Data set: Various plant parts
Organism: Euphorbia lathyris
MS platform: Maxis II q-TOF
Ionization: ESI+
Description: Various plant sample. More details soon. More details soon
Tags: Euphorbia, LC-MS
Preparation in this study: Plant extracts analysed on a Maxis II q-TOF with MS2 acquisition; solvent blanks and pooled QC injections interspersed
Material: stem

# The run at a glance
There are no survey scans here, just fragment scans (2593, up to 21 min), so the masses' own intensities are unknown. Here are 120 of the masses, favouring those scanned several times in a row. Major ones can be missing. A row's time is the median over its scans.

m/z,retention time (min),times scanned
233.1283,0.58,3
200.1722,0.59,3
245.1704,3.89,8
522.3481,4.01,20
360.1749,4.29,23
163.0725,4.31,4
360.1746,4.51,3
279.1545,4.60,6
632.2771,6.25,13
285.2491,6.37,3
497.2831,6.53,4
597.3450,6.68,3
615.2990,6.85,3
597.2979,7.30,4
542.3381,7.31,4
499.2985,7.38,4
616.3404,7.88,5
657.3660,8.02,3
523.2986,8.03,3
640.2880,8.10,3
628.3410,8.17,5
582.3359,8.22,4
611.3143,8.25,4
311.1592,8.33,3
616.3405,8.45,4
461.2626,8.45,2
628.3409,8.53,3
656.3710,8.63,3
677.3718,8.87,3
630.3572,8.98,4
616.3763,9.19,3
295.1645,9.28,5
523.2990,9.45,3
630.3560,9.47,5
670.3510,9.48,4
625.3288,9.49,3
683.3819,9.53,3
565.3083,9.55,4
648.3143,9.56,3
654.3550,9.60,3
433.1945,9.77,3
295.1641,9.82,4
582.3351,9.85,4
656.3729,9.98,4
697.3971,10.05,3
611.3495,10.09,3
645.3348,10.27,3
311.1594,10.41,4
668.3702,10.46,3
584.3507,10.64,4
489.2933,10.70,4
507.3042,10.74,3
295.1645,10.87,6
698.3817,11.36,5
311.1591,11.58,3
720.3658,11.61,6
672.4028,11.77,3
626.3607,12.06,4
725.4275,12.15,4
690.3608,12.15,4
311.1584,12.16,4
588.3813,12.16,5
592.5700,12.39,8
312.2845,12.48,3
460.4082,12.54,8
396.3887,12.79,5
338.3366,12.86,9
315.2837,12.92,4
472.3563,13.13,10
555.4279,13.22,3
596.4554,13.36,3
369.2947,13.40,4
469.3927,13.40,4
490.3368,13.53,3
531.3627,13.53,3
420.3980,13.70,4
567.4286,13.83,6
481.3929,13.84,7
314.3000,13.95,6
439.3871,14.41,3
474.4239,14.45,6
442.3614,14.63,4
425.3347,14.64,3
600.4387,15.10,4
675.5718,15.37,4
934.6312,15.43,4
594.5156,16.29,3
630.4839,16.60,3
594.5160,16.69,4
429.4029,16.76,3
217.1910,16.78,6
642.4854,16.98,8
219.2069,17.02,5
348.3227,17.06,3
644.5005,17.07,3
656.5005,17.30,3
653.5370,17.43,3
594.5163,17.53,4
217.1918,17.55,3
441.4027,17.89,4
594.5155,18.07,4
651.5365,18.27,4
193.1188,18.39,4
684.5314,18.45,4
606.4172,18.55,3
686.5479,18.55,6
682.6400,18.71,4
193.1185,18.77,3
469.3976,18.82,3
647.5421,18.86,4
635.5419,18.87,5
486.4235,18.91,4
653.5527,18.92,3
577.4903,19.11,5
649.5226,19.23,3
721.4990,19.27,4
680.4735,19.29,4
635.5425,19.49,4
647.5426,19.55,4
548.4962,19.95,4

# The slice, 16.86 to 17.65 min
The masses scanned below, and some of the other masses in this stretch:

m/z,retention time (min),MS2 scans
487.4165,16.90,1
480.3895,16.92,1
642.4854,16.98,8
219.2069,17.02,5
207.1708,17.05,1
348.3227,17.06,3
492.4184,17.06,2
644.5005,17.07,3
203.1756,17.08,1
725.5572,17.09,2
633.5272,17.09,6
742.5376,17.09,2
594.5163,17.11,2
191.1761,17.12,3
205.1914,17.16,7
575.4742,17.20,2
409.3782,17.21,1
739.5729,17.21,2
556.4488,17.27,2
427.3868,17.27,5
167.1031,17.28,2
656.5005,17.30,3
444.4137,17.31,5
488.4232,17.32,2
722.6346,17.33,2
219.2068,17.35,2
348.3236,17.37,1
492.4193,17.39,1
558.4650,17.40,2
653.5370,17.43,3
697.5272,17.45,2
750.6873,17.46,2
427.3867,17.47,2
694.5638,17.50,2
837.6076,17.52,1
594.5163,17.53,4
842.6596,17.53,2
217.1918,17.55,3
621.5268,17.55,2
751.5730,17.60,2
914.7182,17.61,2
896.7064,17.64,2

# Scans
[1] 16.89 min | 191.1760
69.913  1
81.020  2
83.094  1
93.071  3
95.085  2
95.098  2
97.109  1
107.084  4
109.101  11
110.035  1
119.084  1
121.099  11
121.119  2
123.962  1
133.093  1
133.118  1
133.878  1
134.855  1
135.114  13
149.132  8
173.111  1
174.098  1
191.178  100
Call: Neutral losses: C4H8 to 135.114. Candidate ion formulas, none certain: C9H23N2O2+ 0.10. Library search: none.

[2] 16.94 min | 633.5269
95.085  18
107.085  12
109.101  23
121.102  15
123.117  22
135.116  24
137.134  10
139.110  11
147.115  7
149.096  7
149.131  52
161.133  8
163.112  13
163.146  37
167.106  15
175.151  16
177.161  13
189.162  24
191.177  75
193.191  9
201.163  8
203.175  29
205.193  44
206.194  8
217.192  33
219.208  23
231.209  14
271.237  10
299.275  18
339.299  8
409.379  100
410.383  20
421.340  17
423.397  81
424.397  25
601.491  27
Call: By mass alone: 137.134 C10H17+, 121.102 C9H13+. Formula: undetermined. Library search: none.

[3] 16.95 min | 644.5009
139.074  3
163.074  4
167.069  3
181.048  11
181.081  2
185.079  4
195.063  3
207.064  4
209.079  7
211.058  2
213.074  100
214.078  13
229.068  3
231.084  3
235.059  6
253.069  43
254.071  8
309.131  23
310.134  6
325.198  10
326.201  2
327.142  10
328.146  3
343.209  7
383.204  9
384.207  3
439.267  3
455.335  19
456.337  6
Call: Ion formula probably C36H68NO8+. What was isolated is the M+2 isotope of that ion. Estimated probability 0.69.

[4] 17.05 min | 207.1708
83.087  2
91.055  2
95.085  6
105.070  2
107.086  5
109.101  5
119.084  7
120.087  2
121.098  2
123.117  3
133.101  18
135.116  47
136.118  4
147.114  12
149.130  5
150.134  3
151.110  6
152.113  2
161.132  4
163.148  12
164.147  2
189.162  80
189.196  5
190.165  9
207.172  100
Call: Candidate ion formulas, none certain: C12H24NaO+ 0.15. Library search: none.

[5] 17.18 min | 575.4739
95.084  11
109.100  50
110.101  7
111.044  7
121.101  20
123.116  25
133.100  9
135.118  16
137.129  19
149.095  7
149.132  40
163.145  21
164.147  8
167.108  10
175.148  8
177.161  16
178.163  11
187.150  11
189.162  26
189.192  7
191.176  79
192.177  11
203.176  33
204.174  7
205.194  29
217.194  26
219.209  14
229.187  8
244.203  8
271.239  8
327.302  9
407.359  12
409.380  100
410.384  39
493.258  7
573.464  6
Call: By mass alone: 135.118 C10H15+. Formula: undetermined. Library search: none.

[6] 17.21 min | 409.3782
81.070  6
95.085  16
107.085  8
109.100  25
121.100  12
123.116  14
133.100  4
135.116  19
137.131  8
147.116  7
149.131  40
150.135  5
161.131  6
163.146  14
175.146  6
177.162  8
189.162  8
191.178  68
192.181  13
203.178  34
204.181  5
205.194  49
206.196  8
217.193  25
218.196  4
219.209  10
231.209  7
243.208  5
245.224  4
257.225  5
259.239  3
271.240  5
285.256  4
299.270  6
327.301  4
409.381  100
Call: Ion formula probably C30H49+. A better scan would help confirm this. Estimated probability 0.57.
Fragment ions:
81.070 C6H9+
95.085 C7H11+
107.085 C8H11+
109.100 C8H13+
121.100 C9H13+
123.116 C9H15+
133.100 C10H13+
135.116 C10H15+
137.131 C10H17+
147.116 C11H15+
149.131 C11H17+
161.131 C12H17+
163.146 C12H19+
175.146 C13H19+
177.162 C13H21+
189.162 C14H21+
191.178 C14H23+
203.178 C15H23+
205.194 C15H25+
217.193 C16H25+ (loss of C14H24)
219.209 C16H27+ (loss of C14H22)
231.209 C17H27+ (loss of C13H22)
243.208 C18H27+ (loss of C12H22)
245.224 C18H29+ (loss of C12H20)
257.225 C19H29+ (loss of C11H20)
259.239 C19H31+ (loss of C11H18)
271.240 C20H31+ (loss of C10H18)
285.256 C21H33+ (loss of C9H16)
299.270 C22H35+ (loss of C8H14)
327.301 C24H39+ (loss of C6H10)
409.381 C30H49+ precursor

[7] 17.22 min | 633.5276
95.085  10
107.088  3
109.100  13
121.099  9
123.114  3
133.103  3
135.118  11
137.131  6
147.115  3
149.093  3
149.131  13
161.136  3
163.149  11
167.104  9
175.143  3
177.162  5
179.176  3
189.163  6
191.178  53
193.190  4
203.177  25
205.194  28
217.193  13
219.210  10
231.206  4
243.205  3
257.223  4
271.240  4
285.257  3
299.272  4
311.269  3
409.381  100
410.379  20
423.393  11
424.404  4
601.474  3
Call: By mass alone: 163.149 C12H19+, 135.118 C10H15+. Candidate ion formulas, none certain: C43H69O3+ 0.19. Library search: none.

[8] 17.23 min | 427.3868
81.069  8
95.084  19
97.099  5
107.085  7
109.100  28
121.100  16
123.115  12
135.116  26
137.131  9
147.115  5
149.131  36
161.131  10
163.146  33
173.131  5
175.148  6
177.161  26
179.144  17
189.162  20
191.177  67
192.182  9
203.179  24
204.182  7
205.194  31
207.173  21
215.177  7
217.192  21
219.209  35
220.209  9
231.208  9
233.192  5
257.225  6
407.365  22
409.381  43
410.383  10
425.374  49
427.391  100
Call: Candidate ion formulas, none certain: C25H51N2O3+ 0.21. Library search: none.

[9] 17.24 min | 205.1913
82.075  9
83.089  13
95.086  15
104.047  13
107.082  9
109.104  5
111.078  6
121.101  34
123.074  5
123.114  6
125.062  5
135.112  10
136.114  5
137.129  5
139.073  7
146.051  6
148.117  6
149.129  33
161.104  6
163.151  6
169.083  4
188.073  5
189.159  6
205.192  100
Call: Neutral losses: C4H8 to 149.129, C5H8 to 137.129. Formula: undetermined. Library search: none.

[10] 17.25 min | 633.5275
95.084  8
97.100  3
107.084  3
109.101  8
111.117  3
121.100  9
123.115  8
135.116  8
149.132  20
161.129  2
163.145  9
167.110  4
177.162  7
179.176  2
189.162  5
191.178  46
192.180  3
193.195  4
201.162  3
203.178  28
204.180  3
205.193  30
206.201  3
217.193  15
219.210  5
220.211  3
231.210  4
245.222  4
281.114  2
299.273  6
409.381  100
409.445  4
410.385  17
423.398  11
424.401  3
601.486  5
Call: Candidate ion formulas, none certain: C43H69O3+ 0.15. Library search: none.

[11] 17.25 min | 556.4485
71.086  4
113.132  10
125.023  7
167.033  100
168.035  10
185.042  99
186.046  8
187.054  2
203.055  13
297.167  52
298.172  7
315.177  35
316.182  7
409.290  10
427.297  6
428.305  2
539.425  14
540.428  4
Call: Neutral losses: NH3 to 539.425. By mass alone: 113.132 C8H17+. Formula: undetermined. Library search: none.

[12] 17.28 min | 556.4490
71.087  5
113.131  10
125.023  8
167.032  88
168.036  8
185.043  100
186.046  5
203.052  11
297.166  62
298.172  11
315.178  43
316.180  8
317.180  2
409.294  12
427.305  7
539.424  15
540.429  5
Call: Ion C32H62NO6+, likely [M+NH4]+ of C32H58O6; structure open. Estimated probability 0.99. Class: Fatty Acyls.
Fragment ions:
71.087 C5H11+
113.131 C8H17+
125.023 C6H5O3+
167.032 C8H7O4+
185.043 C8H9O5+
315.178 C16H27O6+
427.305 C24H43O6+ (loss of C8H19N)
539.424 C32H59O6+ (loss of NH3)

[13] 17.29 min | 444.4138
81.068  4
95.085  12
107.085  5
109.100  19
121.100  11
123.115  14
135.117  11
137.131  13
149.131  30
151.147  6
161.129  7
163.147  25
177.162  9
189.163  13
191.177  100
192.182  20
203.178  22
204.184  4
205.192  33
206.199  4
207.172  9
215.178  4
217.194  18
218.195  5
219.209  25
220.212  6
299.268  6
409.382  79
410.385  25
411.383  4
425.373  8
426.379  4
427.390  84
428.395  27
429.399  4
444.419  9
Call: Neutral losses: NH3 to 427.390. By mass alone: 135.117 C10H15+. Candidate ion formulas, none certain: C25H54N3O3+ 0.17. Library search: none.

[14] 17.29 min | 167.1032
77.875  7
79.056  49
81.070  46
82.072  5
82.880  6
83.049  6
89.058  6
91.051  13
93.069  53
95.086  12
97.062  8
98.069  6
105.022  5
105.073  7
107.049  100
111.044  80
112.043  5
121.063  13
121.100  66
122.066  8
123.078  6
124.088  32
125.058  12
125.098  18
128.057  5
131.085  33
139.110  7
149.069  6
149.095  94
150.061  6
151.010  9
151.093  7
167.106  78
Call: By mass alone: 89.058 C4H9O2+. Formula: undetermined. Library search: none.

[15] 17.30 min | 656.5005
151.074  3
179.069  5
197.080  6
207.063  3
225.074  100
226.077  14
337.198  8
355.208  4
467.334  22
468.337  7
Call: Candidate ion formulas, none certain: C37H71NO6P+ 0.50. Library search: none.

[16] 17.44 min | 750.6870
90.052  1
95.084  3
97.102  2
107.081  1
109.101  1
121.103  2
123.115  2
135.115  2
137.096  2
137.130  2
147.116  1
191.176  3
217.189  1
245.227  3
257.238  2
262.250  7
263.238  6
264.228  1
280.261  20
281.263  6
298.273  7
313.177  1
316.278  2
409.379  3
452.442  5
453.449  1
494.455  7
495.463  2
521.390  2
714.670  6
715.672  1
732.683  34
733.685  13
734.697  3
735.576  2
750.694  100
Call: Neutral losses: 2 H2O to 714.670. Candidate ion formulas, none certain: C47H93NO3P+ 0.10. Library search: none.

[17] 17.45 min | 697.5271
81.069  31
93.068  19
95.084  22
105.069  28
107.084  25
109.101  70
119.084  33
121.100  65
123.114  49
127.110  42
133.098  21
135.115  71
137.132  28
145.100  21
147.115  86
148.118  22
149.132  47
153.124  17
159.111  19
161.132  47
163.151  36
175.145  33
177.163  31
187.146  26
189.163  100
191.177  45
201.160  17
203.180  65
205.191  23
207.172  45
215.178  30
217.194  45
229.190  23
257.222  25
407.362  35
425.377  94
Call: Ion formula probably C39H73N2O8+. Another ion of the same compound would help confirm this. Estimated probability 0.64.
Fragment ions:
81.069 C6H9+
93.068 C7H9+
95.084 C7H11+
105.069 C8H9+
107.084 C8H11+
109.101 C8H13+
119.084 C9H11+
121.100 C9H13+
127.110 C8H15O+
133.098 C5H13N2O2+
135.115 C10H15+
137.132 C10H17+
145.100 C11H13+
147.115 C11H15+
149.132 C11H17+
161.132 C12H17+
175.145 C8H19N2O2+
177.163 C13H21+
189.163 C14H21+
201.160 C10H21N2O2+
203.180 C15H23+
205.191 C10H25N2O2+
215.178 C16H23+
217.194 C16H25+
229.190 C12H25N2O2+
257.222 C14H29N2O2+
407.362 C25H47N2O2+
425.377 C25H49N2O3+

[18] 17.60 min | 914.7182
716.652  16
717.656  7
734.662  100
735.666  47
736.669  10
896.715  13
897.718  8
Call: Composition C57H97NNaO6+; not identified further. Another ion of the same compound would help confirm this. Estimated probability 0.92.
Fragment ions:
896.715 C57H95NNaO5+ (loss of H2O)

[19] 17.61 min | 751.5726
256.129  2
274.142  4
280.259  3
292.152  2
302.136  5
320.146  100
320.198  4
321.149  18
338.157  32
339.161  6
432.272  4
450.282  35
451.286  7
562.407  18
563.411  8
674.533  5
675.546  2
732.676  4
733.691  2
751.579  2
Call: Candidate ion formulas, none certain: C44H79O9+ 0.18. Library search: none.

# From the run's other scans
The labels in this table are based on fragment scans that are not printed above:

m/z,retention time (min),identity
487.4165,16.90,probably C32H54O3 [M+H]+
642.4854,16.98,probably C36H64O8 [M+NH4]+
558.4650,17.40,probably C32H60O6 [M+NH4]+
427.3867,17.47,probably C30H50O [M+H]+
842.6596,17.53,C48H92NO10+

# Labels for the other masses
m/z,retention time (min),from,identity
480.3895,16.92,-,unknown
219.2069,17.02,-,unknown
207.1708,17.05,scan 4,unknown
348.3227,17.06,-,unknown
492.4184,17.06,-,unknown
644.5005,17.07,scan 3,perhaps an isotope peak of C36H68NO8+
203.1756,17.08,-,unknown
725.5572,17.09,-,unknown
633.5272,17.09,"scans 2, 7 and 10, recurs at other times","unknown (perhaps background, or a peak's tail)"
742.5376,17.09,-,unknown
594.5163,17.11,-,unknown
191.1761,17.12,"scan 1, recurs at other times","unknown (perhaps background, or a peak's tail)"
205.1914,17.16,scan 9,unknown
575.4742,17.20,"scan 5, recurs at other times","unknown (perhaps background, or a peak's tail)"
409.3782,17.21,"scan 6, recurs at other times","tentatively C30H49+ (perhaps background, or a peak's tail)"
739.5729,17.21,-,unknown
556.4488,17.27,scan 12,probably C32H58O6 [M+NH4]+
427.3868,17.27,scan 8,unknown
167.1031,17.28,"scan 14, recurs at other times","unknown (perhaps background, or a peak's tail)"
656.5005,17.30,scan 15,unknown
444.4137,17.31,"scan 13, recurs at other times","unknown (perhaps background, or a peak's tail)"
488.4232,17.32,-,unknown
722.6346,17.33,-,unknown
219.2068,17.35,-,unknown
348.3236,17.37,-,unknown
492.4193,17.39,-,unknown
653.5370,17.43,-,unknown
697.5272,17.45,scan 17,tentatively C39H73N2O8+
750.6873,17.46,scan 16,unknown
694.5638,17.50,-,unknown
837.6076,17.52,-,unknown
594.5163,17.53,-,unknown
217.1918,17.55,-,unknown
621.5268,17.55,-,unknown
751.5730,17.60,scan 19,unknown
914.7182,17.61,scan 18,probably C57H97NNaO6+
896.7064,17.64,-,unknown